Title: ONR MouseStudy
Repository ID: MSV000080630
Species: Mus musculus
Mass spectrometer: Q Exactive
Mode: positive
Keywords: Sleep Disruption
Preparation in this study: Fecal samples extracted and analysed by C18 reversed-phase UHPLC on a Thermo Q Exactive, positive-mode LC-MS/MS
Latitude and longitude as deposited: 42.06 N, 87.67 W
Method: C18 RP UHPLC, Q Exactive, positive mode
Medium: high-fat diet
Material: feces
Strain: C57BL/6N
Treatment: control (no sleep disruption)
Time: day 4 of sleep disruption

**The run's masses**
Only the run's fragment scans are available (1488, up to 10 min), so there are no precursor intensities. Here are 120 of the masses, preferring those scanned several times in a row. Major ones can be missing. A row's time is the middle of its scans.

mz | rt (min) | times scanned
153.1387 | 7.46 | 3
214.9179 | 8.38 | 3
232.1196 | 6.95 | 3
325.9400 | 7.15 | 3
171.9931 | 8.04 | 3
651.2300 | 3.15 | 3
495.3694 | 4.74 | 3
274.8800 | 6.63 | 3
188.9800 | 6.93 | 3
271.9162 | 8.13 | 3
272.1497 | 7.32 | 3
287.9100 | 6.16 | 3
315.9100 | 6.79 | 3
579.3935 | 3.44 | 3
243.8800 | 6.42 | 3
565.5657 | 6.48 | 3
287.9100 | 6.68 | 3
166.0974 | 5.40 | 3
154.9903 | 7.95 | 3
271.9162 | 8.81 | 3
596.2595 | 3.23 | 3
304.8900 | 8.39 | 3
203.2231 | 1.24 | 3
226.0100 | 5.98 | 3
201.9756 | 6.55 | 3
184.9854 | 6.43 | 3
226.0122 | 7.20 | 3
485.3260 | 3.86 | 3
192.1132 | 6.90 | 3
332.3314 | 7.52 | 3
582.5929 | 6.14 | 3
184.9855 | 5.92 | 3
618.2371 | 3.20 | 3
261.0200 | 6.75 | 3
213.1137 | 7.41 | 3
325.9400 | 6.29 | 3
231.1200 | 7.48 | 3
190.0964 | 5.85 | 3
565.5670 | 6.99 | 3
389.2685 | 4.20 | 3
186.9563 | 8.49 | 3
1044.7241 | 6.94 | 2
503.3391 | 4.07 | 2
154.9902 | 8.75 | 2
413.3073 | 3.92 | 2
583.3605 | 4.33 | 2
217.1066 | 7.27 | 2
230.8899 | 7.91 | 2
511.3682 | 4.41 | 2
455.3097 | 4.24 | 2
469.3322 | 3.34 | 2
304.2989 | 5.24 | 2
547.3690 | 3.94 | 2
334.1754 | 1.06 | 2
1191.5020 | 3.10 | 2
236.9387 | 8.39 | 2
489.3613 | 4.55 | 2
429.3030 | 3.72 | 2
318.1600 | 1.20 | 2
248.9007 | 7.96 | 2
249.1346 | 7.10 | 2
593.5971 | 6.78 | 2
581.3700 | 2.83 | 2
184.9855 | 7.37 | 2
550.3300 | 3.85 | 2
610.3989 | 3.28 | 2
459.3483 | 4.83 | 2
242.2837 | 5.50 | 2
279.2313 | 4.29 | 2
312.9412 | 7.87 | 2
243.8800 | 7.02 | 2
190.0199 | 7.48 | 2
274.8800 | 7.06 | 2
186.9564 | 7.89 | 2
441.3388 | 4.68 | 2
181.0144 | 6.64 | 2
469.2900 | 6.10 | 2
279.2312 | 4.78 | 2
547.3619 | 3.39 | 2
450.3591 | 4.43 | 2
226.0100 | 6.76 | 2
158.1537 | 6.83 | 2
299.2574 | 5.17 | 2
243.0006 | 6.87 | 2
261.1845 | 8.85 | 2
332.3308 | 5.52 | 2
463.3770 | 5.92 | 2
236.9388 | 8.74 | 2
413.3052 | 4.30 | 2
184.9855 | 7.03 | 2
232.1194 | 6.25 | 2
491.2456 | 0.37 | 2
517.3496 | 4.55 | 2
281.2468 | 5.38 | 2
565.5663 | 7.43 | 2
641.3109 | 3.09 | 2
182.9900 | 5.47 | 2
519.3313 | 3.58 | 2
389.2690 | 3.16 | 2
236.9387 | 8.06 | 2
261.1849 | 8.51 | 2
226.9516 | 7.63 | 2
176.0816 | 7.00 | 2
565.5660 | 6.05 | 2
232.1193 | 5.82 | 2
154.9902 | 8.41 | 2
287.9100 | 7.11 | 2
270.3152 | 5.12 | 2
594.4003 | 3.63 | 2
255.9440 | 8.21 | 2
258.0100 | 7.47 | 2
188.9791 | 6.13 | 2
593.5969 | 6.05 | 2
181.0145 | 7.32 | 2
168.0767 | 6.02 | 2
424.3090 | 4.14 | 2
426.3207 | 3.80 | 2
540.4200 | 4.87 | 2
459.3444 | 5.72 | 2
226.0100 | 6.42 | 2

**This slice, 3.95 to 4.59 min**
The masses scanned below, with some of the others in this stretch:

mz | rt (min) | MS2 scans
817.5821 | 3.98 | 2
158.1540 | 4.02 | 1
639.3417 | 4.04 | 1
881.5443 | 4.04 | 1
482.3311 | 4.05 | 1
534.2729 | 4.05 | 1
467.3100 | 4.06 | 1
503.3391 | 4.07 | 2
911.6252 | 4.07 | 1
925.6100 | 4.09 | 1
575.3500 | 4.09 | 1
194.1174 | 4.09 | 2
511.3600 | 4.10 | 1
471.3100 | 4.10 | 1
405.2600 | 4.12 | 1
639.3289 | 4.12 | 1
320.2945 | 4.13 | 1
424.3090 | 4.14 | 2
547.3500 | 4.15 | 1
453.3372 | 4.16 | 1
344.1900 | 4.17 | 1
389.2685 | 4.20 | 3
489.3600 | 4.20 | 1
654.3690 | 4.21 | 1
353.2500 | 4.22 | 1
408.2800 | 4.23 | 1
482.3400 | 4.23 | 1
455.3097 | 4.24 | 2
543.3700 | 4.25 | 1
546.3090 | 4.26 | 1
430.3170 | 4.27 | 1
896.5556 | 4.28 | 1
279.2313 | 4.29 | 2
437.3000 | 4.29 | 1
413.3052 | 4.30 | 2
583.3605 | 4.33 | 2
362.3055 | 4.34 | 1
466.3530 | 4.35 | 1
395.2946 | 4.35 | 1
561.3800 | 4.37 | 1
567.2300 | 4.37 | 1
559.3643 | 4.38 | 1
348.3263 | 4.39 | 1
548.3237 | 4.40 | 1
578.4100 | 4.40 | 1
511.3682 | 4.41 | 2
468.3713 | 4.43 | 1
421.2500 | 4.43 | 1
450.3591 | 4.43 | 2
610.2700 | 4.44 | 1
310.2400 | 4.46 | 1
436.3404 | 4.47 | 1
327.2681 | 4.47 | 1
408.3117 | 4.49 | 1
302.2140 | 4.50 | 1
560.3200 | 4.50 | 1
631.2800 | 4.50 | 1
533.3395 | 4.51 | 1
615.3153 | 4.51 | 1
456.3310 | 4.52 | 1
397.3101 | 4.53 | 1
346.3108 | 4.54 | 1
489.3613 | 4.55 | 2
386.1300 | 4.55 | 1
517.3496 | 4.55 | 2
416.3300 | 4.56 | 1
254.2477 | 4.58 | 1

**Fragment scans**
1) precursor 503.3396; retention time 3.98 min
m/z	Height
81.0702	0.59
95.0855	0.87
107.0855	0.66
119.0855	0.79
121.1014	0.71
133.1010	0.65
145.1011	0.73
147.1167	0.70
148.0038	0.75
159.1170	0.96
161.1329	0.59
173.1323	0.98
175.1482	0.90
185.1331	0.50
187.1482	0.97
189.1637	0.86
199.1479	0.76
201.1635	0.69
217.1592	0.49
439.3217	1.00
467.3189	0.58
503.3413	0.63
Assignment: Peaks explained: 439.3217 C29H43O3+, 187.1482 C14H19+, 173.1323 C13H17+. [M+H]+ of C30H46O6. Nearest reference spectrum ilexgeninA, CC1CCC2(C(=O)O)CCC3(C)C(=CCC4C5(C)CCC(O)C(C)(C(=O)O)C5CCC43C)C2C1(C)O; the fit is partial, so an isomer is as likely. Compound class: Lipids and lipid-like molecules / Prenol lipids.

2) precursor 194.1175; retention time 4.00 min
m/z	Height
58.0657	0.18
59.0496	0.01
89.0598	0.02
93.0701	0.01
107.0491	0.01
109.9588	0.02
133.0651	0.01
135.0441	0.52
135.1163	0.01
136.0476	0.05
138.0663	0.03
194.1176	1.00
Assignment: Peaks explained: 135.0441 C8H7O2+, 58.0657 C3H8N+. Ion formula C11H16NO2+; adduct and structure open.
Chance of each structure for C11H16NO2 [M]+:
(4-carboxyphenyl)methyl-trimethylazanium, C[N+](C)(C)Cc1ccc(C(=O)O)cc1, p=0.15
not listed, p=0.85

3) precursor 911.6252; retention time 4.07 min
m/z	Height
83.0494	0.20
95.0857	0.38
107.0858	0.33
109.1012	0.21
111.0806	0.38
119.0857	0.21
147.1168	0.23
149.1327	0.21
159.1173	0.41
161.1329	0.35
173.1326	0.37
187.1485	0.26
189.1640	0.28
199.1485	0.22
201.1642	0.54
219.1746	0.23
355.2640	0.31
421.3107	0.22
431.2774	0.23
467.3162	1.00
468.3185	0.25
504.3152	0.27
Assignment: Fragments with one fitting formula: 173.1326 C13H17+, 161.1329 C12H17+, 159.1173 C12H15+, 107.0858 C8H11+, 95.0857 C7H11+.

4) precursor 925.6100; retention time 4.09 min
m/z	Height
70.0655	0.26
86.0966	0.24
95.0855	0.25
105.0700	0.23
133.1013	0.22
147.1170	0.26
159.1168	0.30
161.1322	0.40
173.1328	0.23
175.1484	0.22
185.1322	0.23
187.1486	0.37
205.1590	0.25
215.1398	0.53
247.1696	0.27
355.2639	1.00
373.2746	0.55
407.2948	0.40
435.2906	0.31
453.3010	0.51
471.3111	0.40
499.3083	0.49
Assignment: Fragments with one fitting formula: 161.1322 C12H17+, 159.1168 C12H15+, 147.1170 C11H15+, 95.0855 C7H11+, 70.0655 C4H8N+. Possible markers: 70.0655 (proline immonium).

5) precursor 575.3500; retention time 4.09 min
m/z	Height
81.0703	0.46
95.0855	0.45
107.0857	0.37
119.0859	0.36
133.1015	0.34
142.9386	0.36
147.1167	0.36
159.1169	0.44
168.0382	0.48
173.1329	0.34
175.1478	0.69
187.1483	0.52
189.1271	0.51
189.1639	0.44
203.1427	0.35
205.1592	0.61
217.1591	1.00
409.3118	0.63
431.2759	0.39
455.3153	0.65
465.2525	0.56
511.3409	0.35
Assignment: Fragments with one fitting formula: 159.1169 C12H15+, 119.0859 C9H11+, 107.0857 C8H11+, 95.0855 C7H11+, 81.0703 C6H9+.

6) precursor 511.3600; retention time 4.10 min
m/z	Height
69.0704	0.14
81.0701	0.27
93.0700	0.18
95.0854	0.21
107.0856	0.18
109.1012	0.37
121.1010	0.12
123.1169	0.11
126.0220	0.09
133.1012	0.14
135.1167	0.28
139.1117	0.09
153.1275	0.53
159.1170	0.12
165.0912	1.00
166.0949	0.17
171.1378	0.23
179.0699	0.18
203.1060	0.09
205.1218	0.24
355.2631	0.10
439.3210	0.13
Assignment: Peaks explained: 165.0912 C10H13O2+, 153.1275 C10H17O+, 135.1167 C10H15+, 109.1012 C8H13+. C29H51O7+; most likely C29H50O7 as [M+H]+. No structure assigned.
Chance of each structure for C29H50O7 [M+H]+:
CC1=C(C)C(=O)C(CCC(C)(O)CCCC(C)(O)CCCC(C)(O)CCC(O)C(C)(C)O)=C(C)C1=O (in silico), p=0.12
not listed, p=0.88

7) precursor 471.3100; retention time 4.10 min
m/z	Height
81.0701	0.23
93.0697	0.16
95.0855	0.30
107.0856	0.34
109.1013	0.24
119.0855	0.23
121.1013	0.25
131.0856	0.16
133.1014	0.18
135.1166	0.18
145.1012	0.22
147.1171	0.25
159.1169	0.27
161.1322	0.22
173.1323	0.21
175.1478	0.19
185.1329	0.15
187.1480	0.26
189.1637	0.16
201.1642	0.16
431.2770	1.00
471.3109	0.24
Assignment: Fragment formulas: 431.2770 C26H39O5+, 187.1480 C14H19+, 159.1169 C12H15+, 147.1171 C11H15+, 107.0856 C8H11+, 95.0855 C7H11+. Ion formula C29H43O5+; adduct and structure open.

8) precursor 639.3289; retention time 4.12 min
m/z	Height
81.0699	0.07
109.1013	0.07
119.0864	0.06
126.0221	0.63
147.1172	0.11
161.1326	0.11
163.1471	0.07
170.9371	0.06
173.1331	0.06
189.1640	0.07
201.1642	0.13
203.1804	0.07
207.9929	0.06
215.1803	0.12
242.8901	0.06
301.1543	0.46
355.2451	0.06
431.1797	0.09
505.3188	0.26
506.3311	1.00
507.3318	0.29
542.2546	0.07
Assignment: Fragments with one fitting formula: 161.1326 C12H17+, 147.1172 C11H15+, 119.0864 C9H11+, 109.1013 C8H13+, 81.0699 C6H9+.

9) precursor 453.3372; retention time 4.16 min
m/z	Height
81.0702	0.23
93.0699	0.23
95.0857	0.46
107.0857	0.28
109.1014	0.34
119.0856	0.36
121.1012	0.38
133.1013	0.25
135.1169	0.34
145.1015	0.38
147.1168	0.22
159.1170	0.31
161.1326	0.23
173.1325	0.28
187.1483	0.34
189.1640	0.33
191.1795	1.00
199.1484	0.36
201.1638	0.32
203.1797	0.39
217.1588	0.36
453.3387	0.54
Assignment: Assigned ions: 217.1588 C15H21O+, 203.1797 C15H23+, 191.1795 C14H23+, 145.1015 C11H13+, 119.0856 C9H11+, 95.0857 C7H11+. Ion formula C30H45O3+; adduct and structure open.

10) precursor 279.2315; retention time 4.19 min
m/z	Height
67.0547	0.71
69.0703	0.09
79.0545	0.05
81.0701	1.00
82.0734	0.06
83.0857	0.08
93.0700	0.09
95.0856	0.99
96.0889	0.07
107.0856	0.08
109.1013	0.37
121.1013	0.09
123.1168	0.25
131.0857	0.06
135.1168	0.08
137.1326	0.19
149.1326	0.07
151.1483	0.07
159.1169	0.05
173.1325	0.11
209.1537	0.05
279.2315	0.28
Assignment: Assigned product ions: 95.0856 C7H11+, 81.0701 C6H9+. Ion formula C18H31O2+; adduct and structure open. Likely class: Fatty Acyls.

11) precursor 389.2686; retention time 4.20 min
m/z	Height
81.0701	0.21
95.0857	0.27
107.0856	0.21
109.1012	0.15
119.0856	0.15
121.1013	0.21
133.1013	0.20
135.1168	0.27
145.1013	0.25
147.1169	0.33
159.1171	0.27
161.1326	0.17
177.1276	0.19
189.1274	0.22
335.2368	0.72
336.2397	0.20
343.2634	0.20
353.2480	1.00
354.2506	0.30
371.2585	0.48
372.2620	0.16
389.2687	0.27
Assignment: Ion formula C24H37O4+; adduct and structure open. Likely class: Steroids and steroid derivatives.

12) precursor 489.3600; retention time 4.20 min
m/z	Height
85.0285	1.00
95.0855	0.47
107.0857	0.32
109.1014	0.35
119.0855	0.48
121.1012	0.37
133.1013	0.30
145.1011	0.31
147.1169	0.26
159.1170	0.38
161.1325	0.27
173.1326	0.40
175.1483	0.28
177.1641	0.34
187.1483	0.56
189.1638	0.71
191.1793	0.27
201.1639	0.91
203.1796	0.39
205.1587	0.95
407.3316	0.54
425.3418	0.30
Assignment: Fragments: 407.3316 C29H43O+, 205.1587 C14H21O+, 201.1639 C15H21+, 189.1638 C14H21+, 187.1483 C14H19+, 85.0285 C4H5O2+. [M+H]+ of C30H48O5: euscaphic acid, CC1CCC2(C(=O)O)CCC3(C)C(=CCC4C5(C)CC(O)C(O)C(C)(C)C5CCC43C)C2C1(C)O, or an isomer much like it. Likely class: Prenol lipids.
Chance of each structure for C30H48O5 [M+H]+:
euscaphic acid, CC1CCC2(C(=O)O)CCC3(C)C(=CCC4C5(C)CC(O)C(O)C(C)(C)C5CCC43C)C2C1(C)O, p=0.48
arjunic acid, CC1(C)CCC2(C(=O)O)CCC3(C)C(=CCC4C5(C)CC(O)C(O)C(C)(C)C5CCC43C)C2C1O, p=0.07
CC(C(=O)O)C1(O)CCC2C3=CCC4C5(C)CC(O)C(O)C(C)(C)C5CCC4(C)C3(C)CCC21C, p=0.04
CC1(C)CCC2(C(=O)O)CCC3(C)C(=CCC4C5(C)CC(O)C(O)C(C)(C)C5CCC43C)C2(O)C1, p=0.04
not listed, p=0.37

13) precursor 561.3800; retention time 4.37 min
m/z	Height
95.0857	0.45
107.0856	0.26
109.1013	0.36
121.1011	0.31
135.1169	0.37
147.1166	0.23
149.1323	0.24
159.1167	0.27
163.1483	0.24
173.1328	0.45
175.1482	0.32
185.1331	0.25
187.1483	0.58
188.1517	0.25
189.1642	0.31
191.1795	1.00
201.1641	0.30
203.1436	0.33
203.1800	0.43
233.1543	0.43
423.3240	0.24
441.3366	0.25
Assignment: Peaks explained: 233.1543 C15H21O2+, 203.1800 C15H23+, 191.1795 C14H23+, 187.1483 C14H19+, 173.1328 C13H17+, 95.0857 C7H11+. Tentative composition C33H53O7+.

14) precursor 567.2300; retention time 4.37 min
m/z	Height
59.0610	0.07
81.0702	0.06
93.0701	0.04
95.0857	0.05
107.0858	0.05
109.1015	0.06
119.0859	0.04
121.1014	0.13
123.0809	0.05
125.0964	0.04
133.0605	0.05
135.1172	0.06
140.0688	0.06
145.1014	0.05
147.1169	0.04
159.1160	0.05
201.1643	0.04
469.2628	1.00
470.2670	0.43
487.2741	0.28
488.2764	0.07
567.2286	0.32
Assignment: Losses from the precursor: SO3 to 487.2741. Fragments with one fitting formula: 135.1172 C10H15+, 109.1015 C8H13+, 107.0858 C8H11+, 81.0702 C6H9+, 59.0610 C2H7N2+.

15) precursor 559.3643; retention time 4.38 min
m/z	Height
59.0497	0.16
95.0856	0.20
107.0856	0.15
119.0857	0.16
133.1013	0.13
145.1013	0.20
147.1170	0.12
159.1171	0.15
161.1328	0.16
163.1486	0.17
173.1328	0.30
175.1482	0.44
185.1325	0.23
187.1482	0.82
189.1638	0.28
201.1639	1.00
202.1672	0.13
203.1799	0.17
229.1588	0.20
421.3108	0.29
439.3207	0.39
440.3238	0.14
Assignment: Fragment formulas: 201.1639 C15H21+, 187.1482 C14H19+, 175.1482 C13H19+. C33H51O7+; most likely C33H50O7 as [M+H]+. No structure assigned. Likely class: Prenol lipids.

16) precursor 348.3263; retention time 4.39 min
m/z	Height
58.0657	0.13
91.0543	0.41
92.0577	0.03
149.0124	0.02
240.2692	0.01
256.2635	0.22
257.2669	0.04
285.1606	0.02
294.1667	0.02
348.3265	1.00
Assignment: Peaks explained: 256.2635 C16H34NO+, 91.0543 C7H7+, 58.0657 C3H8N+. C23H42NO+; most likely C23H42NO as [M]+. No structure assigned. Likely class: Benzene and substituted derivatives.
Chance of each structure for C23H42NO [M]+:
CCCCCCCCCCCCC(O)C[N+](C)(C)Cc1ccccc1 (in silico), p=0.16
not listed, p=0.84

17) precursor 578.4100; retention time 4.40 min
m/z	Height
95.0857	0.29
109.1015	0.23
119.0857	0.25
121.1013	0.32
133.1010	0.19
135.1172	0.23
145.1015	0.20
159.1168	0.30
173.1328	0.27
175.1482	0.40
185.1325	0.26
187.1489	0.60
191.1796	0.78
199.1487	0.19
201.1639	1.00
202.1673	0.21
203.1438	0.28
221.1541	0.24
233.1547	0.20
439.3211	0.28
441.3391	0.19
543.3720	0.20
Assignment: Losses from the precursor: H2O + NH3 to 543.3720. Fragments with one fitting formula: 173.1328 C13H17+, 159.1168 C12H15+, 135.1172 C10H15+, 119.0857 C9H11+, 95.0857 C7H11+.

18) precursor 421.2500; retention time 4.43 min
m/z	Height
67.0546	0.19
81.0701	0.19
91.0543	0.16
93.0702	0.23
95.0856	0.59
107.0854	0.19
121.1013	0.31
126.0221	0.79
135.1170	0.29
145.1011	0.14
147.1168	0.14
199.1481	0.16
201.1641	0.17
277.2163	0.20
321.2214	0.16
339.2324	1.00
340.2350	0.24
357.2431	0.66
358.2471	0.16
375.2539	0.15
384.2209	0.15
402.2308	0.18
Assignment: Fragments with one fitting formula: 135.1170 C10H15+, 107.0854 C8H11+, 95.0856 C7H11+, 93.0702 C7H9+, 67.0546 C5H7+. Formula candidates: C24H38O4P+, score 0.18; C26H33N2O3+, score 0.13.

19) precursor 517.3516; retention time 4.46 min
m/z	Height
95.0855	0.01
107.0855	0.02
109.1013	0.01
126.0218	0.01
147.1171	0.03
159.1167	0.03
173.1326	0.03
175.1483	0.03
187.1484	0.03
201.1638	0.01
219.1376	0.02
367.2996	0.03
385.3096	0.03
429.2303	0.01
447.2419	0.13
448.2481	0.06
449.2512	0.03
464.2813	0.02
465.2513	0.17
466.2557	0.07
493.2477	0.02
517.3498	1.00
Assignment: Losses from the precursor: C5H8O4 to 385.3096. Tentative composition C29H50NaO6+. Another ion of the same compound would help confirm this.

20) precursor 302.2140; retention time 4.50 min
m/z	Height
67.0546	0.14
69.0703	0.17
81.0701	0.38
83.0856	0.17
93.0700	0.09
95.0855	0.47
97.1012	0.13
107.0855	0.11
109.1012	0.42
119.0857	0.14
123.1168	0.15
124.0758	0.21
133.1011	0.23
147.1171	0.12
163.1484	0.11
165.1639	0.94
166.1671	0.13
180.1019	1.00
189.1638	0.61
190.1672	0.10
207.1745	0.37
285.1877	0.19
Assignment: Losses from the precursor: NH3 to 285.1877. Tentative composition C16H32NO2S+. A better scan would help confirm this.

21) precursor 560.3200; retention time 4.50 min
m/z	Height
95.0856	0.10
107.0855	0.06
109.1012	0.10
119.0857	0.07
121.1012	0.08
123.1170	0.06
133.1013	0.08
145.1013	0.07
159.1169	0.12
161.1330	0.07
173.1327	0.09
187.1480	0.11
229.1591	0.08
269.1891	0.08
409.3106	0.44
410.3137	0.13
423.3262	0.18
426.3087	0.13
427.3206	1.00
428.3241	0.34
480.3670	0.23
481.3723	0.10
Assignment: Ion formula C28H50NO8S+; adduct and structure open.

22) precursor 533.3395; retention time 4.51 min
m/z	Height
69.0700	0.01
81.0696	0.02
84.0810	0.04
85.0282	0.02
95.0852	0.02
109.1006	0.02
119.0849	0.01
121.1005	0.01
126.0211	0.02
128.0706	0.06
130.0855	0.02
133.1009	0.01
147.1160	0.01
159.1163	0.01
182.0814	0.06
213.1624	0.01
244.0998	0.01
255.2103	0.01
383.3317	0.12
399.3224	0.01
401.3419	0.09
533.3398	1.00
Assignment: Fragments with one fitting formula: 109.1006 C8H13+, 95.0852 C7H11+, 85.0282 C4H5O2+, 84.0810 C5H10N+, 81.0696 C6H9+. Possible markers: 84.0810 (lysine or pipecolate immonium). Formula candidates: C30H49N2O4S+, score 0.32; C33H45N2O4+, score 0.10.

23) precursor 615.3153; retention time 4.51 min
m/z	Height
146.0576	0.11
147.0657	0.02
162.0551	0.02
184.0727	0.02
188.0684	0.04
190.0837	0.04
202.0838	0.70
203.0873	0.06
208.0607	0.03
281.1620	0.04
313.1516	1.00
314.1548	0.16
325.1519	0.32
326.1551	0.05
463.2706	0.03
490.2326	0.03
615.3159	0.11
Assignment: Fragment formulas: 202.0838 C10H13NNaO2+, 146.0576 C7H9NNaO+. Likely Urobilinogen, CCC1=C(C)C(Cc2[nH]c(Cc3[nH]c(CC4NC(=O)C(C)=C4CC)c(C)c3CCC(=O)O)c(CCC(=O)O)c2C)NC1=O (C33H44N4O6, [M+Na]+). Likely class: Tetrapyrroles and derivatives.
Chance of each structure for C33H44N4O6 [M+Na]+:
Urobilinogen, CCC1=C(C)C(Cc2[nH]c(Cc3[nH]c(CC4NC(=O)C(C)=C4CC)c(C)c3CCC(=O)O)c(CCC(=O)O)c2C)NC1=O, p=0.73
CCC1=C(C)C(Cc2[nH]c(Cc3[nH]c(CC4NC(=O)C(CC)=C4C)c(C)c3CCC(=O)O)c(CCC(=O)O)c2C)NC1=O, p=0.08
not listed, p=0.19

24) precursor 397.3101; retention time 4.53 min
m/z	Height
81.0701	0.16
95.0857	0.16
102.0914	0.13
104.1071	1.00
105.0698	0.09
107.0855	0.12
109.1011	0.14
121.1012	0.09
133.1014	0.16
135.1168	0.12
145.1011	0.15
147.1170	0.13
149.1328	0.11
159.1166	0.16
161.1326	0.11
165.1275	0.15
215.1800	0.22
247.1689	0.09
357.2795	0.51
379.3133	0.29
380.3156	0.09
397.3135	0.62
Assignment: Fragments with one fitting formula: 159.1166 C12H15+, 133.1014 C10H13+, 104.1071 C5H14NO+, 95.0857 C7H11+, 81.0701 C6H9+. Possible markers: 104.1071 (choline).

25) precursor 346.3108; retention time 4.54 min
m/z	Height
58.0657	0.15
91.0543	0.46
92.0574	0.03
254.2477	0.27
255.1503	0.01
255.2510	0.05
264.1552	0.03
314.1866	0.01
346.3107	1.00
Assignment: Assigned ions: 254.2477 C16H32NO+, 91.0543 C7H7+, 58.0657 C3H8N+. [M]+ of C23H40NO; a weak lead is CC(=O)CCCCCCCCCCCC[N+](C)(C)Cc1ccccc1 or something close to it. Likely class: Benzene and substituted derivatives.

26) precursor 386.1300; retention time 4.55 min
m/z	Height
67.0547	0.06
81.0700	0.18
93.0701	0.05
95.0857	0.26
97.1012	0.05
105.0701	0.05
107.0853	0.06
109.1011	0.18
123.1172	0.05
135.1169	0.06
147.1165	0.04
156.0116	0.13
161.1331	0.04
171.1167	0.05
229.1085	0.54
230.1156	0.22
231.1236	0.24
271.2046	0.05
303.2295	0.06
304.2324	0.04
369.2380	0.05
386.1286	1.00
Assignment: Peaks explained: 231.1236 C12H15N4O+, 229.1085 C12H13N4O+, 156.0116 C6H6NO2S+, 109.1011 C8H13+, 95.0857 C7H11+, 81.0700 C6H9+. C18H20N5O3S+; most likely C18H19N5O3S as [M+H]+. No structure assigned.
Chance of each structure for C18H19N5O3S [M+H]+:
Nc1ccc(S(=O)(=O)Nc2nc3ccccc3nc2N2CCOCC2)cc1, p=0.16
not listed, p=0.84

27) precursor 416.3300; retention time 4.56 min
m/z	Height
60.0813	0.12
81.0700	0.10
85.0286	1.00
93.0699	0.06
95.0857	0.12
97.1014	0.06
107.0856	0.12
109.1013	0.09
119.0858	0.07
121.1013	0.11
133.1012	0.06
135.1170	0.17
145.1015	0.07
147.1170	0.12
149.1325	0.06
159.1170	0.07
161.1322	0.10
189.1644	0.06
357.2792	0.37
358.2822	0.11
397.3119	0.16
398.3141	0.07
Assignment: Fragments with one fitting formula: 135.1170 C10H15+, 107.0856 C8H11+, 95.0857 C7H11+, 85.0286 C4H5O2+, 60.0813 C3H10N+. Possible markers: 85.0286 (the acylcarnitine marker).

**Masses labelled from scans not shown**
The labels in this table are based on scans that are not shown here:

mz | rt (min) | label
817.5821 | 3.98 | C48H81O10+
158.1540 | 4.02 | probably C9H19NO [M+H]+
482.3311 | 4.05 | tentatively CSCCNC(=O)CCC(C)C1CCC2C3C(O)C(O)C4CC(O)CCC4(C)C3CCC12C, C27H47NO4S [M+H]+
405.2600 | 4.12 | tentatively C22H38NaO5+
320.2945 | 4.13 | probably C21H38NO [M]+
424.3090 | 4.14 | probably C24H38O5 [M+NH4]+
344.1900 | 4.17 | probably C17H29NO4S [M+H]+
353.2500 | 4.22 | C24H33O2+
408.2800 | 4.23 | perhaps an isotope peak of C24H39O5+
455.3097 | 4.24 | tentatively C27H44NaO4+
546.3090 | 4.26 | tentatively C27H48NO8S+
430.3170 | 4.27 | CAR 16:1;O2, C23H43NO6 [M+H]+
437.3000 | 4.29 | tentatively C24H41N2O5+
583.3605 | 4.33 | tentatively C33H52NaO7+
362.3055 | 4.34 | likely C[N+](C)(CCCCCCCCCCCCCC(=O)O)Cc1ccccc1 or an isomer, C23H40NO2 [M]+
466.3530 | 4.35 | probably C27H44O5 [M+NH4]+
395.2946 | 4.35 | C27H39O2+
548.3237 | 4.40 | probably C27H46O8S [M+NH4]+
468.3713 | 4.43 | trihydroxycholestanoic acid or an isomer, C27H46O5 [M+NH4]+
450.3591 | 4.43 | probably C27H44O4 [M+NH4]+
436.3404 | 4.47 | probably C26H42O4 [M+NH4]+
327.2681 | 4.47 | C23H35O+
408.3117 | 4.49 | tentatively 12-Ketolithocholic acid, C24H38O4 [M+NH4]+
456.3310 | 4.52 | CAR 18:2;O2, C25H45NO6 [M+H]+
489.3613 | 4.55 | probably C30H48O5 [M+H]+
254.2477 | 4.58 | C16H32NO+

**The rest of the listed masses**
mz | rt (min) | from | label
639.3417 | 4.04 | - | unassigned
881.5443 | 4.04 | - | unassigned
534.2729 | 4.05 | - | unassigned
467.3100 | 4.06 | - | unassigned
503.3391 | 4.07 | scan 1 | tentatively ilexgeninA or an isomer, C30H46O6 [M+H]+
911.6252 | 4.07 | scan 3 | unassigned
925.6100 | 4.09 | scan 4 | unassigned
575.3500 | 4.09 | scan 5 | unassigned
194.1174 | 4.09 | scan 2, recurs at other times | C11H16NO2+ (perhaps background, or a peak's tail)
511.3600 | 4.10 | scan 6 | probably C29H50O7 [M+H]+
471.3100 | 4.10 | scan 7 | C29H43O5+
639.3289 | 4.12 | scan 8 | unassigned
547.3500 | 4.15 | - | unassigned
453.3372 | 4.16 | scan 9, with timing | probably [M+H-2H2O]+ of the molecule that gives 489.3600 (euscaphic acid or an isomer)
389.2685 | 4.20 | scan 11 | C24H37O4+
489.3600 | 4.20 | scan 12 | euscaphic acid or an isomer, C30H48O5 [M+H]+
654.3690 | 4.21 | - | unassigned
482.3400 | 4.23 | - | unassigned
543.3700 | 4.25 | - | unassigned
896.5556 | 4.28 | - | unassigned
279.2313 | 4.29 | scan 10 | C18H31O2+
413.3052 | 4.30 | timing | probably [M+H-2H2O]+ of the molecule that gives 466.3530 (C27H44O5)
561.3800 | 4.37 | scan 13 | tentatively C33H53O7+
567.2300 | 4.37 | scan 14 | unassigned
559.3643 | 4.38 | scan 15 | probably C33H50O7 [M+H]+
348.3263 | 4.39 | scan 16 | probably C23H42NO [M]+
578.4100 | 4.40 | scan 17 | unassigned
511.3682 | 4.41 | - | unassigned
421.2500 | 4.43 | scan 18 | unassigned
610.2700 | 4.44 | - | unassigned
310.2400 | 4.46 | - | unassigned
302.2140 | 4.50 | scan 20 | tentatively C16H32NO2S+
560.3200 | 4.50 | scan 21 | probably C28H50NO8S+
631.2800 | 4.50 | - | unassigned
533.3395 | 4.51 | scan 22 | unassigned
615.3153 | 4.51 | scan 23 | likely Urobilinogen, C33H44N4O6 [M+Na]+
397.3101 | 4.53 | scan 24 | unassigned
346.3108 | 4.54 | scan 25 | tentatively CC(=O)CCCCCCCCCCCC[N+](C)(C)Cc1ccccc1 or an isomer, C23H40NO [M]+, usually a lab contaminant
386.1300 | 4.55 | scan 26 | probably C18H19N5O3S [M+H]+
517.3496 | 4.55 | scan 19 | tentatively C29H50NaO6+
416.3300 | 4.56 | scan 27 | unassigned

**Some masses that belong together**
- At 4.20 min, 2 masses probably come from one molecule, euscaphic acid or an isomer (C30H48O5): 489.3600 [M+H]+ and 453.3372 [M+H-2H2O]+.
- At 4.35 min, 2 masses probably come from one molecule, C27H44O5: 466.3530 [M+NH4]+ and 413.3052 [M+H-2H2O]+.